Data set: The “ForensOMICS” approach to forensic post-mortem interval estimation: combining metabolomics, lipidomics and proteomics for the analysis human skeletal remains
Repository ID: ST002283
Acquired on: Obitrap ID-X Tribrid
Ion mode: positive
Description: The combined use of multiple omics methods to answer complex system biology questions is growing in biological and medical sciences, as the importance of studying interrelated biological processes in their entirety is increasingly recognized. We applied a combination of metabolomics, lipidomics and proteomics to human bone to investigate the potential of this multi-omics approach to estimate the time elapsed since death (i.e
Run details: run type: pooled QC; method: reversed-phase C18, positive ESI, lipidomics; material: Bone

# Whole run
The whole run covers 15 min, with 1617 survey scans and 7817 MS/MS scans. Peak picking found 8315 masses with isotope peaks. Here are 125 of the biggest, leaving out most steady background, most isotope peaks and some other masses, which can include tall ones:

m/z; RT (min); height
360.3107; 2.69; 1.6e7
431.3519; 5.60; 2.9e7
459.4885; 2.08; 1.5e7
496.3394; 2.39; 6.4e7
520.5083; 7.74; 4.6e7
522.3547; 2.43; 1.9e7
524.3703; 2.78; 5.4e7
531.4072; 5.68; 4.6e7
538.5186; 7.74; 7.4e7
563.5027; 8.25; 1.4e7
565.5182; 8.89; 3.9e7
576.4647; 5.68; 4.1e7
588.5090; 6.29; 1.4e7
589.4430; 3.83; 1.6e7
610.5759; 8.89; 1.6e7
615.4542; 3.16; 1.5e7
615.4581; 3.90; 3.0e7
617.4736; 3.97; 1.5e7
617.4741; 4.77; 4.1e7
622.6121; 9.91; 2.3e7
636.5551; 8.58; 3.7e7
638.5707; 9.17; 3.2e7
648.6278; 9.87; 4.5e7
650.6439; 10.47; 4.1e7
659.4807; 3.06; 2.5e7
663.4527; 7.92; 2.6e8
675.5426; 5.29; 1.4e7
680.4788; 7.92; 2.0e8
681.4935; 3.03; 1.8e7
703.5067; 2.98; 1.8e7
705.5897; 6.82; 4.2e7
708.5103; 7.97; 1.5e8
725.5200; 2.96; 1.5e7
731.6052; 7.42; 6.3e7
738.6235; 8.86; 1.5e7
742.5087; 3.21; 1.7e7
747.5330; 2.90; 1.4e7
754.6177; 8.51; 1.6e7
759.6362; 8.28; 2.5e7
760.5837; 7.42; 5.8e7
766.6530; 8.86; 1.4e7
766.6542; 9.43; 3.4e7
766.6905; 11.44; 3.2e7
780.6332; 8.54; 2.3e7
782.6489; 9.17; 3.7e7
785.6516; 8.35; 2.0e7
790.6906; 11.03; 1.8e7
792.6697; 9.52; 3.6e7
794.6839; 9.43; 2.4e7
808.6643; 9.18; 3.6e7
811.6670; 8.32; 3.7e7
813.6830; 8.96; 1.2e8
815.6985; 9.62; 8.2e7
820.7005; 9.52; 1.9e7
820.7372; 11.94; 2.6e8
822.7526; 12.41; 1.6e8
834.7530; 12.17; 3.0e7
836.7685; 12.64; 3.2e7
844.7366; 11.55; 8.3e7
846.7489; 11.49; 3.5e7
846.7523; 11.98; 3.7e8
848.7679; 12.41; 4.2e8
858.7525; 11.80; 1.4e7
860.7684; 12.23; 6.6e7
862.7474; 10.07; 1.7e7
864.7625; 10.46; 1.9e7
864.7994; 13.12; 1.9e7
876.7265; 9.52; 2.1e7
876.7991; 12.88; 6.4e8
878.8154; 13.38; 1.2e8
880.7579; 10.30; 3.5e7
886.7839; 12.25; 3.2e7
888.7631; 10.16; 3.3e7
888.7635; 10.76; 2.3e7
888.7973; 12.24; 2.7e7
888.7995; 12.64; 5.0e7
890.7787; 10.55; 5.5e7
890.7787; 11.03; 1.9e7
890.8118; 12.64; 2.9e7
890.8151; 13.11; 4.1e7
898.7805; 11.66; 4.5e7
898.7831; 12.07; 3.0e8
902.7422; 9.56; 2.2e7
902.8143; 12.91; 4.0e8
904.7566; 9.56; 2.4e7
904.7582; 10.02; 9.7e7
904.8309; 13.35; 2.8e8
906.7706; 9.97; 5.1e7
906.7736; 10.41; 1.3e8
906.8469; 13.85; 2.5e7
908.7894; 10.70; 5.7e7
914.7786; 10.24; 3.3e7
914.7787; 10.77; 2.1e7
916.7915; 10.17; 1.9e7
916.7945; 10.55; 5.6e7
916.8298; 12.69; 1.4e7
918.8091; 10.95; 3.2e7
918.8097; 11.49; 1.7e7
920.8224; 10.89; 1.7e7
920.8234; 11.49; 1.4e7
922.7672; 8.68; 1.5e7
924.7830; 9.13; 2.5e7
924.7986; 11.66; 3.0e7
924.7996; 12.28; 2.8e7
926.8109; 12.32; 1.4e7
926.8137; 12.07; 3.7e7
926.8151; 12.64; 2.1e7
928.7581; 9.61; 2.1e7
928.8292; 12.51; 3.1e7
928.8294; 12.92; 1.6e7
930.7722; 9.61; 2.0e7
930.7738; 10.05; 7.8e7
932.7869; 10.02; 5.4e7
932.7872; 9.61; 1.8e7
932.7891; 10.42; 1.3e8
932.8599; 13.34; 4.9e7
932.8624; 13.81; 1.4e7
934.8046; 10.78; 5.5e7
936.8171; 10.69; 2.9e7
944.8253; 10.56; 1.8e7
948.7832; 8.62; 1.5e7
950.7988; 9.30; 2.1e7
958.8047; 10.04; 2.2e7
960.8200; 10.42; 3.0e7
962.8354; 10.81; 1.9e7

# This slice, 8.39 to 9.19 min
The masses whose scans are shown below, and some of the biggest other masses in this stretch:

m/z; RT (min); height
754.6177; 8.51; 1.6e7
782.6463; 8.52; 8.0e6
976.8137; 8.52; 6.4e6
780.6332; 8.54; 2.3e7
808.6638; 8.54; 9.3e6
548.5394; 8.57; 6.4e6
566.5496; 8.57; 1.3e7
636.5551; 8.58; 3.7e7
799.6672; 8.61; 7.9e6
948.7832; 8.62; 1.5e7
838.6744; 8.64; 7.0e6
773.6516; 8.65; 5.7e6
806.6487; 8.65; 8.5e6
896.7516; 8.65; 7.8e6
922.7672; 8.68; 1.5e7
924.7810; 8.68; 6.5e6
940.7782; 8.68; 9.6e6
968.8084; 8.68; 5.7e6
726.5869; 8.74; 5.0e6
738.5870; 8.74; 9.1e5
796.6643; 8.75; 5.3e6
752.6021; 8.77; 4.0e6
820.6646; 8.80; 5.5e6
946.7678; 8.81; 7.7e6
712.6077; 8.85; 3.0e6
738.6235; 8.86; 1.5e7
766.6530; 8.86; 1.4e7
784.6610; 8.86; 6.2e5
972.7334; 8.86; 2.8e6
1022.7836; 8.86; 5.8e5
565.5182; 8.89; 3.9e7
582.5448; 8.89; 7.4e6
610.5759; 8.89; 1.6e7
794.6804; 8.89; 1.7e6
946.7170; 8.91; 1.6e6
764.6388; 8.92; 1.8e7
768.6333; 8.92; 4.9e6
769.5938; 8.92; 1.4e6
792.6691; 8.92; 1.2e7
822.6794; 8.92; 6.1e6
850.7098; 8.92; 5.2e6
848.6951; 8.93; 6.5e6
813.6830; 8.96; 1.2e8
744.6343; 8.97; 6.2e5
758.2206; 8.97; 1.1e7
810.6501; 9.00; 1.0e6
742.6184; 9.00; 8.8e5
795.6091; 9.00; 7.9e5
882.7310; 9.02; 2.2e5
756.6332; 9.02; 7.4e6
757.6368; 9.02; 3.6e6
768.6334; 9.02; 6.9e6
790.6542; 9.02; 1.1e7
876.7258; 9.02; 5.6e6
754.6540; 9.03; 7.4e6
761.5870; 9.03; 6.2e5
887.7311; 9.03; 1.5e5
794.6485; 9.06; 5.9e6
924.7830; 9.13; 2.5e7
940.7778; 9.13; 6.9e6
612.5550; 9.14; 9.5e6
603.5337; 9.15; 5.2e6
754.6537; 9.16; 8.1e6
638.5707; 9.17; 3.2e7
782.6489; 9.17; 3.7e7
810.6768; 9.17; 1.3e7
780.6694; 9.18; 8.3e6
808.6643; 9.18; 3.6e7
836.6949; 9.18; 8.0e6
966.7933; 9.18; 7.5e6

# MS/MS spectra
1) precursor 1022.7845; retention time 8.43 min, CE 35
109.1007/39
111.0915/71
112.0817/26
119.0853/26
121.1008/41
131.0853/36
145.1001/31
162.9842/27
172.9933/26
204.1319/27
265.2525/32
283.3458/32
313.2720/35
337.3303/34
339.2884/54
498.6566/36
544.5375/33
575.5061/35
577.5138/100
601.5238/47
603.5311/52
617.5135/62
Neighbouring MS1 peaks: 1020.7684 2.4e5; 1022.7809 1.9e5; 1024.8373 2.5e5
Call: By mass alone: 145.1001 C11H13+, 131.0853 C10H11+, 121.1008 C9H13+, 119.0853 C9H11+, 111.0915 C6H11N2+, 109.1007 C8H13+.

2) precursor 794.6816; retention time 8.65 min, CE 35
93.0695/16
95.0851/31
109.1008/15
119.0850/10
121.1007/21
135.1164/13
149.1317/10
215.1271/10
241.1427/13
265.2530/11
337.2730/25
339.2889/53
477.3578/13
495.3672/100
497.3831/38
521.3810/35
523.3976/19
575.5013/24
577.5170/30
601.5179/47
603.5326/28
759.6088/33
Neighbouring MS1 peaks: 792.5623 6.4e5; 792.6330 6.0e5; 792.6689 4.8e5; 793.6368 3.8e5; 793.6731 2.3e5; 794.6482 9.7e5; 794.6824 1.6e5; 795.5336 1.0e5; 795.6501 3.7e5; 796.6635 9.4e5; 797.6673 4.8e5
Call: Ion formula probably C48H92NO7+. The spectrum may be mixed.
Annotated peaks:
m/z 603.5326 C39H71O4+
m/z 577.5170 C37H69O4+
m/z 575.5013 C37H67O4+
m/z 523.3976 C31H55O6+
m/z 497.3831 C29H53O6+
m/z 495.3672 C29H51O6+
m/z 339.2889 C21H39O3+
m/z 337.2730 C21H37O3+
m/z 241.1427 C13H21O4+
m/z 215.1271 C11H19O4+
m/z 149.1317 C11H17+
m/z 135.1164 C10H15+
m/z 121.1007 C9H13+
m/z 119.0850 C9H11+
m/z 109.1008 C8H13+
m/z 95.0851 C7H11+
m/z 93.0695 C7H9+

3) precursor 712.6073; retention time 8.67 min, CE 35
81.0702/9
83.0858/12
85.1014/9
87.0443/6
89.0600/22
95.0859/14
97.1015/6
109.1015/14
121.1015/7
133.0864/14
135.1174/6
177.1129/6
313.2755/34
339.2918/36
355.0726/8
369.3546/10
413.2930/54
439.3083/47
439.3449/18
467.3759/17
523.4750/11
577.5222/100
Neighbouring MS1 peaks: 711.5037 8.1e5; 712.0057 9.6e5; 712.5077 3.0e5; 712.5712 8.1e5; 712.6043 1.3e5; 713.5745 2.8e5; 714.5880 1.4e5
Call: Ion formula probably C42H82NO7+. The spectrum may be mixed.

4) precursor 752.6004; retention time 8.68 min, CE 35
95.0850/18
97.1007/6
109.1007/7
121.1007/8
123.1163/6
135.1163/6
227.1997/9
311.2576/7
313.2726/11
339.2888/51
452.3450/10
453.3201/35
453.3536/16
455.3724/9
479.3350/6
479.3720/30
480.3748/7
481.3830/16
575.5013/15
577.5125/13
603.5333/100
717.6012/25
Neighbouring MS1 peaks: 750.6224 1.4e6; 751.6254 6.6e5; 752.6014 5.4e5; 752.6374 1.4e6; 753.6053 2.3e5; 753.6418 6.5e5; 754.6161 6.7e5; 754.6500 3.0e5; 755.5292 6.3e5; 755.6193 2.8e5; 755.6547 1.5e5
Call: Ion formula probably C44H82NO8+. The spectrum may be mixed.
Annotated peaks:
m/z 603.5333 C39H71O4+
m/z 575.5013 C37H67O4+
m/z 479.3720 C29H51O5+
m/z 479.3350 C28H47O6+
m/z 455.3724 C27H51O5+
m/z 453.3201 C26H45O6+
m/z 339.2888 C21H39O3+
m/z 313.2726 C19H37O3+
m/z 311.2576 C19H35O3+
m/z 227.1997 C14H27O2+
m/z 135.1163 C10H15+
m/z 123.1163 C9H15+
m/z 121.1007 C9H13+
m/z 109.1007 C8H13+
m/z 97.1007 C7H13+
m/z 95.0850 C7H11+

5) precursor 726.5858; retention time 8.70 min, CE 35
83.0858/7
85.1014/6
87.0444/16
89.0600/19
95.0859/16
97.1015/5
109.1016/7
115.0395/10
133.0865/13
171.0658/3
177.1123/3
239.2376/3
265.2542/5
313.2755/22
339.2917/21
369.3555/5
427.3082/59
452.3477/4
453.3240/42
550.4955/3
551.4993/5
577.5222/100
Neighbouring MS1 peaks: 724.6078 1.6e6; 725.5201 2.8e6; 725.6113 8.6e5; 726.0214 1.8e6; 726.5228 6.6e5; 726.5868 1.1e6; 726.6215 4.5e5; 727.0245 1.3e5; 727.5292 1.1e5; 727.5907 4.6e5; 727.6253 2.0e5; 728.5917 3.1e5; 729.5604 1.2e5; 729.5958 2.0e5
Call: Ion formula C42H80NO8+; adduct and structure open. The spectrum may be mixed.

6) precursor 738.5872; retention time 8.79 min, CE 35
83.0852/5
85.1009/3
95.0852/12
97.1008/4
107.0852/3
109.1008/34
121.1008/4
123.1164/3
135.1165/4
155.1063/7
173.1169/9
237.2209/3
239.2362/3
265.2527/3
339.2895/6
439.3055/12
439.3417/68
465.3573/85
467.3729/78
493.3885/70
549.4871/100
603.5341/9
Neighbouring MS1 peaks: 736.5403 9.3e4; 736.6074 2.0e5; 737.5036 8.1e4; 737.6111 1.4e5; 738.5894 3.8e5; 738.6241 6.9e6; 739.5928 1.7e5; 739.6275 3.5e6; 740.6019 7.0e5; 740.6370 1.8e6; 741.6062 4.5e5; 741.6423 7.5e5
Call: Ion formula probably C43H80NO8+.
Annotated peaks:
m/z 603.5341 C39H71O4+
m/z 549.4871 C35H65O4+
m/z 493.3885 C30H53O5+
m/z 467.3729 C28H51O5+
m/z 465.3573 C28H49O5+
m/z 439.3417 C26H47O5+
m/z 439.3055 C25H43O6+
m/z 339.2895 C21H39O3+
m/z 173.1169 C9H17O3+
m/z 155.1063 C9H15O2+
m/z 135.1165 C10H15+
m/z 109.1008 C8H13+
m/z 95.0852 C7H11+
m/z 83.0852 C6H11+

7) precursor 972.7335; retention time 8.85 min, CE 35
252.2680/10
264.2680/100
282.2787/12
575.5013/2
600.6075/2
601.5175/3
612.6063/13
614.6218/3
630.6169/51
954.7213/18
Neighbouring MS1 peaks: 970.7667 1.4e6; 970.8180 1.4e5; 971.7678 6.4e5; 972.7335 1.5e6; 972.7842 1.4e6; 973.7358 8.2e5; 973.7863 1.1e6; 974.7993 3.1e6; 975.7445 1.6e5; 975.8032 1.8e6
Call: Likely formula C54H101NO13 ([M+H]+, ion C54H102NO13+). (p = 0.96). Likely class: Sphingolipids.
Annotated peaks:
m/z 954.7213 C54H100NO12+ (H2O lost)
m/z 630.6169 C42H80NO2+
m/z 612.6063 C42H78NO+
m/z 282.2787 C18H36NO+
m/z 264.2680 C18H34N+
m/z 252.2680 C17H34N+

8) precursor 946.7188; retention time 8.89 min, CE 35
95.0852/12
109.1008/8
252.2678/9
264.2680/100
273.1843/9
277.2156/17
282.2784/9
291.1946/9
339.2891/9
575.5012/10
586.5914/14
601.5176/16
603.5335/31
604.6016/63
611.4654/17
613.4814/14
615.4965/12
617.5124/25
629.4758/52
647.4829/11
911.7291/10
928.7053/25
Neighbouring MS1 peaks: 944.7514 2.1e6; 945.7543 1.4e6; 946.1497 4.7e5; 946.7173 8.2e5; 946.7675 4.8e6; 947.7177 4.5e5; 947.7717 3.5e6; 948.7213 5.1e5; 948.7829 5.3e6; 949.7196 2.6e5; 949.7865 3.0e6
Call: Likely formula C52H99NO13 ([M+H]+, ion C52H100NO13+). (p = 0.92). Likely class: Sphingolipids.
Annotated peaks:
m/z 928.7053 C52H98NO12+ (H2O lost)
m/z 604.6016 C40H78NO2+
m/z 603.5335 C39H71O4+
m/z 586.5914 C40H76NO+
m/z 575.5012 C37H67O4+
m/z 339.2891 C21H39O3+
m/z 291.1946 C18H27O3+
m/z 282.2784 C18H36NO+
m/z 277.2156 C18H29O2+
m/z 273.1843 C18H25O2+
m/z 264.2680 C18H34N+
m/z 252.2678 C17H34N+
m/z 109.1008 C8H13+
m/z 95.0852 C7H11+

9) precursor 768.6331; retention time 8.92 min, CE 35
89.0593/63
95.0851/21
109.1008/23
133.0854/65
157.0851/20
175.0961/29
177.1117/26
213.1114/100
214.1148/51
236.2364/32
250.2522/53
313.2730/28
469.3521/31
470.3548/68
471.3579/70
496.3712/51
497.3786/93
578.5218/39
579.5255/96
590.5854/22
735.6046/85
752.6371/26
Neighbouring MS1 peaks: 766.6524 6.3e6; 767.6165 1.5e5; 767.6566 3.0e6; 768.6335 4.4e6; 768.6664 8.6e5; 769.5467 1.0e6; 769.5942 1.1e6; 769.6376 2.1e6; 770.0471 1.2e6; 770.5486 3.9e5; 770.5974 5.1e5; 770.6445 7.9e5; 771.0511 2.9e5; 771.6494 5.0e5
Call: Ion formula probably C45H86NO8+.

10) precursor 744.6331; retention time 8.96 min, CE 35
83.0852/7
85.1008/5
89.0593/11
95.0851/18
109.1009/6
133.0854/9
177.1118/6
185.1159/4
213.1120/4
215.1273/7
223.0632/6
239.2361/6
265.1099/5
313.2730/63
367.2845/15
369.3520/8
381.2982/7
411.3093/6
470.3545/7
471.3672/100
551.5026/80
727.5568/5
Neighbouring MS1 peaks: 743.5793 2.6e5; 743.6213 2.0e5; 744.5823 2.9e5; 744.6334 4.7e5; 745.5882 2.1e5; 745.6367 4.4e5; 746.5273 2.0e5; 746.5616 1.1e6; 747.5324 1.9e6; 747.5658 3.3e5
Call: Ion formula C43H86NO8+; adduct and structure open. (p = 0.97). Likely class: Glycerolipids.
Annotated peaks:
m/z 551.5026 C35H67O4+
m/z 471.3672 C27H51O6+
m/z 381.2982 C23H41O4+
m/z 367.2845 C22H39O4+
m/z 313.2730 C19H37O3+
m/z 239.2361 C16H31O+
m/z 215.1273 C11H19O4+
m/z 109.1009 C8H13+
m/z 95.0851 C7H11+
m/z 85.1008 C6H13+
m/z 83.0852 C6H11+

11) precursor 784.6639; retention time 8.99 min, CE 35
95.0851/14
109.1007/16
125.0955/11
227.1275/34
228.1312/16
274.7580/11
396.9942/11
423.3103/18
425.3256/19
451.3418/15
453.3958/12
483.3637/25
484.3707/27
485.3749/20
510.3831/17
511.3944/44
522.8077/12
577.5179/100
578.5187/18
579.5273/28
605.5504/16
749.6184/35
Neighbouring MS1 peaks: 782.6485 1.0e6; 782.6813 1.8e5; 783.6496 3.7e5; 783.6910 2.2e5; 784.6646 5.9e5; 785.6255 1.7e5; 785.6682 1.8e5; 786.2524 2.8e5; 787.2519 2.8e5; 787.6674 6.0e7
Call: By mass alone: 125.0955 C8H13O+, 109.1007 C8H13+, 95.0851 C7H11+.

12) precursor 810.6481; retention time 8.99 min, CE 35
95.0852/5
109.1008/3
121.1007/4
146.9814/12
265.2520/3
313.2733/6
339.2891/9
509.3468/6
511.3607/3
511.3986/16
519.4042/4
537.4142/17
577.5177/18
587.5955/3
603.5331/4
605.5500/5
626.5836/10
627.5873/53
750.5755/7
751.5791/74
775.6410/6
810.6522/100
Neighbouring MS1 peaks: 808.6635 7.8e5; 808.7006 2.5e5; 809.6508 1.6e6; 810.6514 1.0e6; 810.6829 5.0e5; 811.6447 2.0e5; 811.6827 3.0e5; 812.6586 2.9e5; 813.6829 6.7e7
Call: By mass alone: 121.1007 C9H13+, 95.0852 C7H11+.

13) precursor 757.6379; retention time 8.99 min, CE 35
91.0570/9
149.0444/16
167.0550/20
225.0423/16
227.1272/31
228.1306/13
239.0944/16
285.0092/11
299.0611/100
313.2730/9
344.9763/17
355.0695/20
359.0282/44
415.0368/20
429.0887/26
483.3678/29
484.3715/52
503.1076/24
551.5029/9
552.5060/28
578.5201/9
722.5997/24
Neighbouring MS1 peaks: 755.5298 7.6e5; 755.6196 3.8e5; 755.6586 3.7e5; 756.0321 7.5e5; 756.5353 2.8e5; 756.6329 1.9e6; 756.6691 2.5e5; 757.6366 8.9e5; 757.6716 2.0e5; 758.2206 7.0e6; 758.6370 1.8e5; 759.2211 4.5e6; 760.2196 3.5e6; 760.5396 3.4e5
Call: Ion formula C44H86NO8+; adduct and structure open. What was isolated is the M+1 isotope of that ion. The spectrum may be mixed.

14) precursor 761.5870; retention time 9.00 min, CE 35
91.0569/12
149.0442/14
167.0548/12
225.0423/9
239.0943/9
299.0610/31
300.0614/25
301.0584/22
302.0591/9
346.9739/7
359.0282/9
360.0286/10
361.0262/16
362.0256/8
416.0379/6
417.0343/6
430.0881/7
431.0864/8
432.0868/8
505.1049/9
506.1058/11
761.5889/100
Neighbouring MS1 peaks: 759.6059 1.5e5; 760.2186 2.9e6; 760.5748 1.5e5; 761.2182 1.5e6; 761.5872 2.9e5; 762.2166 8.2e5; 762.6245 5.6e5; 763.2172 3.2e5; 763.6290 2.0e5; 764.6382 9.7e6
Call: By mass alone: 149.0442 C5H9O5+. The spectrum may be mixed.

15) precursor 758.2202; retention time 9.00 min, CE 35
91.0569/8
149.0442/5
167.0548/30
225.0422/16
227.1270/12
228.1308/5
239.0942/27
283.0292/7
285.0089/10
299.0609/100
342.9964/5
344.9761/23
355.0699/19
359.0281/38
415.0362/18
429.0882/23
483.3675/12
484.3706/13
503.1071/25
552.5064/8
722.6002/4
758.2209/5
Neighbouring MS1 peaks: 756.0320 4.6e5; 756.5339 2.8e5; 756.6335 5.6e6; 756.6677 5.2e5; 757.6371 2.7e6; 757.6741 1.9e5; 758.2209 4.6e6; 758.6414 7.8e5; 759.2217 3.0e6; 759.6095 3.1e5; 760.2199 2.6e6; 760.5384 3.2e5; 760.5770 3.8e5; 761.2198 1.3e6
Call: Likely siloxane background ion. (p = 0.95)

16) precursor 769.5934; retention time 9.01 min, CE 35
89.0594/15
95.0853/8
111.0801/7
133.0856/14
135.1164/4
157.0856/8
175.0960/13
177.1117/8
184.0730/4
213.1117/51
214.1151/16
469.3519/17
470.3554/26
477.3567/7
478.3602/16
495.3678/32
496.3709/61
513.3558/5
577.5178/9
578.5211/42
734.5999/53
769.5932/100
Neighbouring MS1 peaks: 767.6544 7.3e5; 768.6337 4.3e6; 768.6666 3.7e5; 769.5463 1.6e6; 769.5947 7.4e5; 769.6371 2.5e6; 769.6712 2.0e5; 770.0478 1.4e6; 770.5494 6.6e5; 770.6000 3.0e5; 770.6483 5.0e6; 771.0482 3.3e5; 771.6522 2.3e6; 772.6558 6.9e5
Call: Ion formula probably C46H82NaO7+. The spectrum may be mixed.
Annotated peaks:
m/z 769.5932 precursor
m/z 577.5178 C37H69O4+
m/z 495.3678 C29H51O6+
m/z 477.3567 C29H49O5+
m/z 469.3519 C27H49O6+
m/z 213.1117 C11H17O4+
m/z 175.0960 C8H15O4+
m/z 157.0856 C8H13O3+
m/z 135.1164 C10H15+
m/z 111.0801 C7H11O+
m/z 95.0853 C7H11+

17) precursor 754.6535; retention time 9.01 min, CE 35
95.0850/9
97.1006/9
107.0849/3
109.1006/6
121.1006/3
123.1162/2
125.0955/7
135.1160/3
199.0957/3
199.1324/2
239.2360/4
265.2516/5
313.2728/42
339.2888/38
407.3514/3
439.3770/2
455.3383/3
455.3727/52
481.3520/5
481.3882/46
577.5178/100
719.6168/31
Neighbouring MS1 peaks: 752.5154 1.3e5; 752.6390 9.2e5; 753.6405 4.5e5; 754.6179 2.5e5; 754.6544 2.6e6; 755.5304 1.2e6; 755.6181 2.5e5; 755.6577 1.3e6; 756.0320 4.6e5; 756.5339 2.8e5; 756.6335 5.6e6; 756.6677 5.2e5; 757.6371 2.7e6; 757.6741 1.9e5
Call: Ion formula probably C45H88NO7+.
Annotated peaks:
m/z 719.6168 C45H83O6+ (H2O + NH3 lost)
m/z 577.5178 C37H69O4+
m/z 481.3882 C29H53O5+
m/z 455.3727 C27H51O5+
m/z 339.2888 C21H39O3+
m/z 313.2728 C19H37O3+
m/z 265.2516 C18H33O+
m/z 239.2360 C16H31O+
m/z 125.0955 C8H13O+
m/z 109.1006 C8H13+
m/z 97.1006 C7H13+
m/z 95.0850 C7H11+

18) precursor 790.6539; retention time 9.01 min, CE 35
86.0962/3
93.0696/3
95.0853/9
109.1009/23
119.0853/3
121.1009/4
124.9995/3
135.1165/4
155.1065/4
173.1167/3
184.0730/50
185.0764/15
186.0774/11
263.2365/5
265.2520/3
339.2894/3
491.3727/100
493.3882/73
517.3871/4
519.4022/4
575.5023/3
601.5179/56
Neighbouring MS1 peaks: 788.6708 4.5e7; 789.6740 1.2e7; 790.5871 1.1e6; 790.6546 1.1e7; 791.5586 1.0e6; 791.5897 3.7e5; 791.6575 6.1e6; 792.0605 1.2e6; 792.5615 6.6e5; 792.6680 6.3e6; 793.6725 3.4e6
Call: By mass alone: 109.1009 C8H13+, 95.0853 C7H11+. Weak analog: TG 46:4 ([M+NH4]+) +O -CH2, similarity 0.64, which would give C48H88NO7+.

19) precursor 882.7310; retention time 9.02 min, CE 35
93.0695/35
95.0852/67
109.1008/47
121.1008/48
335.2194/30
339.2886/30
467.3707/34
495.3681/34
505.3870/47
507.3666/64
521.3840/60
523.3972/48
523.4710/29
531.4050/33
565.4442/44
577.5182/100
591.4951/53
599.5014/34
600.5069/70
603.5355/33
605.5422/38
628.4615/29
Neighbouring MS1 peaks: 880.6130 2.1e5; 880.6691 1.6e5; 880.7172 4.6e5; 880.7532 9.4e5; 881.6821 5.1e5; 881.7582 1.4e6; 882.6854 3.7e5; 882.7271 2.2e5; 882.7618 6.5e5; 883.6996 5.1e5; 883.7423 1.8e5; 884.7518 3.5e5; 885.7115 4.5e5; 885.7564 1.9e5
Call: By mass alone: 121.1008 C9H13+, 109.1008 C8H13+, 95.0852 C7H11+, 93.0695 C7H9+. The spectrum may be mixed.

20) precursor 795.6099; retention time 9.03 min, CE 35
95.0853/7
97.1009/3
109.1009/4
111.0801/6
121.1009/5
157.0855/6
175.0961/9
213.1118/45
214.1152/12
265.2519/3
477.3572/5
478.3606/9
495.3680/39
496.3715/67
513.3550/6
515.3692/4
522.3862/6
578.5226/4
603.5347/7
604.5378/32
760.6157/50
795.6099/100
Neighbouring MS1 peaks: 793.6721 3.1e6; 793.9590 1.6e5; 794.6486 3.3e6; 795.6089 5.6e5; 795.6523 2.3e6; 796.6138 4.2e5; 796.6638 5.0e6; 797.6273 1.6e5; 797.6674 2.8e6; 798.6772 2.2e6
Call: Ion formula probably C48H84NaO7+. The spectrum may be mixed.
Annotated peaks:
m/z 795.6099 precursor
m/z 603.5347 C39H71O4+
m/z 515.3692 C30H52NaO5+
m/z 495.3680 C29H51O6+
m/z 477.3572 C29H49O5+
m/z 265.2519 C18H33O+
m/z 213.1118 C11H17O4+
m/z 175.0961 C8H15O4+
m/z 157.0855 C8H13O3+
m/z 121.1009 C9H13+
m/z 111.0801 C7H11O+
m/z 109.1009 C8H13+
m/z 97.1009 C7H13+
m/z 95.0853 C7H11+

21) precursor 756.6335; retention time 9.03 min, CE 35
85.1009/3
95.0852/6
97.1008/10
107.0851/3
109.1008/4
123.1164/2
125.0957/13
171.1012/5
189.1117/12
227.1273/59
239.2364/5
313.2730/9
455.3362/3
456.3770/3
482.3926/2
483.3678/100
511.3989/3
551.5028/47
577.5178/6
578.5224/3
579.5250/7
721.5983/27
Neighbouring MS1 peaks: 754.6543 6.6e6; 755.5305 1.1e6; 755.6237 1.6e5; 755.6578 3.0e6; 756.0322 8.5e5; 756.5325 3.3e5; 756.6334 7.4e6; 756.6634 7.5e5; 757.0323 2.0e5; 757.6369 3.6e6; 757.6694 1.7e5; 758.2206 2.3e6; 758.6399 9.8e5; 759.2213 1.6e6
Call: Ion formula probably C44H86NO8+.
Annotated peaks:
m/z 577.5178 C37H69O4+
m/z 551.5028 C35H67O4+
m/z 483.3678 C28H51O6+
m/z 313.2730 C19H37O3+
m/z 239.2364 C16H31O+
m/z 227.1273 C12H19O4+
m/z 189.1117 C9H17O4+
m/z 171.1012 C9H15O3+
m/z 125.0957 C8H13O+
m/z 109.1008 C8H13+
m/z 97.1008 C7H13+
m/z 95.0852 C7H11+

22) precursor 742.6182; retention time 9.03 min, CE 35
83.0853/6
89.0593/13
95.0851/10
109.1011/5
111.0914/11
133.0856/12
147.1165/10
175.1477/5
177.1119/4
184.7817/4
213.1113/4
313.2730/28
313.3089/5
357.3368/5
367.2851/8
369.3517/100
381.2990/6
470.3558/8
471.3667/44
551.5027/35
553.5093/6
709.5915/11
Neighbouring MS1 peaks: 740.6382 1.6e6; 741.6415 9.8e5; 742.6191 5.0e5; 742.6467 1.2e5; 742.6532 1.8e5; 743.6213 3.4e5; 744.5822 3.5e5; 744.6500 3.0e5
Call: Likely formula C43H80O8 ([M+NH4]+, ion C43H84NO8+). (p = 0.82).
Annotated peaks:
m/z 551.5027 C35H67O4+
m/z 471.3667 C27H51O6+
m/z 381.2990 C23H41O4+
m/z 369.3517 C27H45+
m/z 313.3089 C20H41O2+
m/z 313.2730 C19H37O3+
m/z 213.1113 C11H17O4+
m/z 175.1477 C13H19+
m/z 147.1165 C11H15+
m/z 109.1011 C8H13+
m/z 95.0851 C7H11+
m/z 83.0853 C6H11+

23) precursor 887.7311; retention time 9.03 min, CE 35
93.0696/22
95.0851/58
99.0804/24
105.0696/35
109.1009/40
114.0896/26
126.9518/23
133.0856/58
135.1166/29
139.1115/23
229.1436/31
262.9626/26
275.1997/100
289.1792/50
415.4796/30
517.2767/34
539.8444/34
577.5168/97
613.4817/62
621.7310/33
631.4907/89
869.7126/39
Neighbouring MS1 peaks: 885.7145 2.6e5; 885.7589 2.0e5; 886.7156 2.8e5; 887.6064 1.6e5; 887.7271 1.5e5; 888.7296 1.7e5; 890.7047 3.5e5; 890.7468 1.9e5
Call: Ion formula probably C55H99O8+. This ion alone may not settle the call. (p = 0.56) The spectrum may be mixed.
Annotated peaks:
m/z 631.4907 C39H67O6+
m/z 613.4817 C39H65O5+
m/z 577.5168 C37H69O4+
m/z 289.1792 C18H25O3+
m/z 275.1997 C18H27O2+
m/z 229.1436 C12H21O4+
m/z 139.1115 C9H15O+
m/z 135.1166 C10H15+
m/z 109.1009 C8H13+
m/z 105.0696 C8H9+
m/z 99.0804 C6H11O+
m/z 95.0851 C7H11+
m/z 93.0696 C7H9+

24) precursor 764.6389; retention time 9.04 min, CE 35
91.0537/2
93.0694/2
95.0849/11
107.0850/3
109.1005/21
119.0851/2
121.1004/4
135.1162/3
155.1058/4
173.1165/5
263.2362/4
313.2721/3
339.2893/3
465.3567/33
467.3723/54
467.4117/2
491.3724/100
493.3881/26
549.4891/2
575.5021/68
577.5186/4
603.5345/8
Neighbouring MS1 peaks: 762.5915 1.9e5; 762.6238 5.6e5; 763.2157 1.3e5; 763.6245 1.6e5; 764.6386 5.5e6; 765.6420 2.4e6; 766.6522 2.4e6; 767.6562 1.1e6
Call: Likely formula C46H82O7 ([M+NH4]+, ion C46H86NO7+). (p = 0.94). Likely class: Glycerolipids.
Annotated peaks:
m/z 603.5345 C39H71O4+
m/z 575.5021 C37H67O4+
m/z 493.3881 C30H53O5+
m/z 491.3724 C30H51O5+
m/z 467.3723 C28H51O5+
m/z 465.3567 C28H49O5+
m/z 263.2362 C18H31O+
m/z 173.1165 C9H17O3+
m/z 155.1058 C9H15O2+
m/z 109.1005 C8H13+
m/z 95.0849 C7H11+

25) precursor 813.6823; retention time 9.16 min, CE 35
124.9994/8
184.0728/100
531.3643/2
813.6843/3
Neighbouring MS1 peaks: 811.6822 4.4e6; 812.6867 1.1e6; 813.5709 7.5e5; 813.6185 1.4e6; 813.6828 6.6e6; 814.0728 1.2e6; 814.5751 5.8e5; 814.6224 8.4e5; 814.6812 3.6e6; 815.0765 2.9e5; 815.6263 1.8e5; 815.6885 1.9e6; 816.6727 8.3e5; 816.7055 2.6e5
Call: SM 42:2;O2, C47H93N2O6P, [M+H]+; sphingomyelin by its class-specific fragments. Sum composition; the individual chains are not resolved.
Annotated peaks:
m/z 813.6843 precursor
m/z 184.0728 C5H15NO4P+
m/z 124.9994 C2H6O4P+

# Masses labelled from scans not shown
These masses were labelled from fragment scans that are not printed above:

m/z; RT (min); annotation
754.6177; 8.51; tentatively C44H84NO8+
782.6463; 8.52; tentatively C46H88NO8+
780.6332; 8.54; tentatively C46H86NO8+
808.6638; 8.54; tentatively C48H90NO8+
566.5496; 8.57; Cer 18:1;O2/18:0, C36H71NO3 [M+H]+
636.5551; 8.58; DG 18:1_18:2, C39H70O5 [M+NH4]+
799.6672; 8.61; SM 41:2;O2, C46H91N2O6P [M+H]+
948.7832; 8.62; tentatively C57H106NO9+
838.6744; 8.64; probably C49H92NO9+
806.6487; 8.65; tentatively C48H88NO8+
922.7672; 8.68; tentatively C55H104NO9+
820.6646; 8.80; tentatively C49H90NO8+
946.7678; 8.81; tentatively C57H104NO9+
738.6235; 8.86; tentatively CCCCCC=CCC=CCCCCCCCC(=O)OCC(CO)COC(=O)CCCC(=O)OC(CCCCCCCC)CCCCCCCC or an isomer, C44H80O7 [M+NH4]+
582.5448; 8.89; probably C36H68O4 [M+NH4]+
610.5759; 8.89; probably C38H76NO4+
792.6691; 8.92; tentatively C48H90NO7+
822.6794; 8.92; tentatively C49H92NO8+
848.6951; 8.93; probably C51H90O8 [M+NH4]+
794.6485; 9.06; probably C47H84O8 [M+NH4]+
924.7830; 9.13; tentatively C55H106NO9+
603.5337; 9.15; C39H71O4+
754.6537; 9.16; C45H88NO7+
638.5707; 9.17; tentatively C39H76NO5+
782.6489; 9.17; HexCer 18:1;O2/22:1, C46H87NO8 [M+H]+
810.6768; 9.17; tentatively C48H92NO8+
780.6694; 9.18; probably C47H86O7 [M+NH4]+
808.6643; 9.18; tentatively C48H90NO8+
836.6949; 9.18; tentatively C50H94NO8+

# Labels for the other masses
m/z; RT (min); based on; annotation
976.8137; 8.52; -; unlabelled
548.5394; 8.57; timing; probably [M+H-H2O]+ of the molecule that gives 566.5496 (Cer 18:1;O2/18:0)
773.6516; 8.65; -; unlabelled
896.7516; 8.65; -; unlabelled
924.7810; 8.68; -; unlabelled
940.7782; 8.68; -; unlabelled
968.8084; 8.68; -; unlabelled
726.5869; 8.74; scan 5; probably C42H80NO8+ (the spectrum may be mixed)
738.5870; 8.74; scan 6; tentatively C43H80NO8+
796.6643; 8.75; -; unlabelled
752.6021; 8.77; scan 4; tentatively C44H82NO8+ (the spectrum may be mixed)
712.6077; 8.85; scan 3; tentatively C42H82NO7+ (the spectrum may be mixed)
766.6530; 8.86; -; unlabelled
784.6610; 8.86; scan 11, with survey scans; probably an isotope peak of 783.6517
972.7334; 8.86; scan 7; probably C54H101NO13 [M+H]+
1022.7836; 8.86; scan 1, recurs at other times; unlabelled (perhaps background, or a peak's tail)
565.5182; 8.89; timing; probably [M+H]+ of the molecule that gives 582.5448 (C36H68O4)
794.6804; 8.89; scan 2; tentatively C48H92NO7+ (the spectrum may be mixed)
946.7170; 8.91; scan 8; probably C52H99NO13 [M+H]+
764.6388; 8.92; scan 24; probably C46H82O7 [M+NH4]+
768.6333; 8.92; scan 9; tentatively C45H86NO8+
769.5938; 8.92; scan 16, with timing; probably [M+Na]+ of the molecule that gives 764.6388 (C46H82O7)
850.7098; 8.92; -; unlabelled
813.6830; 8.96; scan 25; SM 42:2;O2, C47H93N2O6P [M+H]+
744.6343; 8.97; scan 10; C43H86NO8+
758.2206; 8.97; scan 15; probably a siloxane background ion
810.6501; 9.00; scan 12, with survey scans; probably an isotope peak of 809.6511
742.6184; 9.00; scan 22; probably C43H80O8 [M+NH4]+
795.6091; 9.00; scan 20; tentatively C48H84NaO7+ (the spectrum may be mixed)
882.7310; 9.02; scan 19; unlabelled
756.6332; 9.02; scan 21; tentatively C44H86NO8+
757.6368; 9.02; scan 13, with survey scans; probably an isotope peak of 756.6332
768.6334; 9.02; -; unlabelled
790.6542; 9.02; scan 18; unlabelled
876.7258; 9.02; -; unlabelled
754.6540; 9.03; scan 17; tentatively C45H88NO7+
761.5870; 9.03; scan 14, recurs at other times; unlabelled (perhaps background, or a peak's tail)
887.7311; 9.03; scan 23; tentatively C55H99O8+ (the spectrum may be mixed)
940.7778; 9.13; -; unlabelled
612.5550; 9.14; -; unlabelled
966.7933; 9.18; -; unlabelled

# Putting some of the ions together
- At 8.57 min, 2 masses probably come from one molecule, Cer 18:1;O2/18:0 (C36H71NO3): 566.5496 [M+H]+ and 548.5394 [M+H-H2O]+.
- At 8.89 min, 2 masses probably come from one molecule, C36H68O4: 582.5448 [M+NH4]+ and 565.5182 [M+H]+.
- At 8.92 min, 2 masses probably come from one molecule, C46H82O7: 764.6388 [M+NH4]+ and 769.5938 [M+Na]+.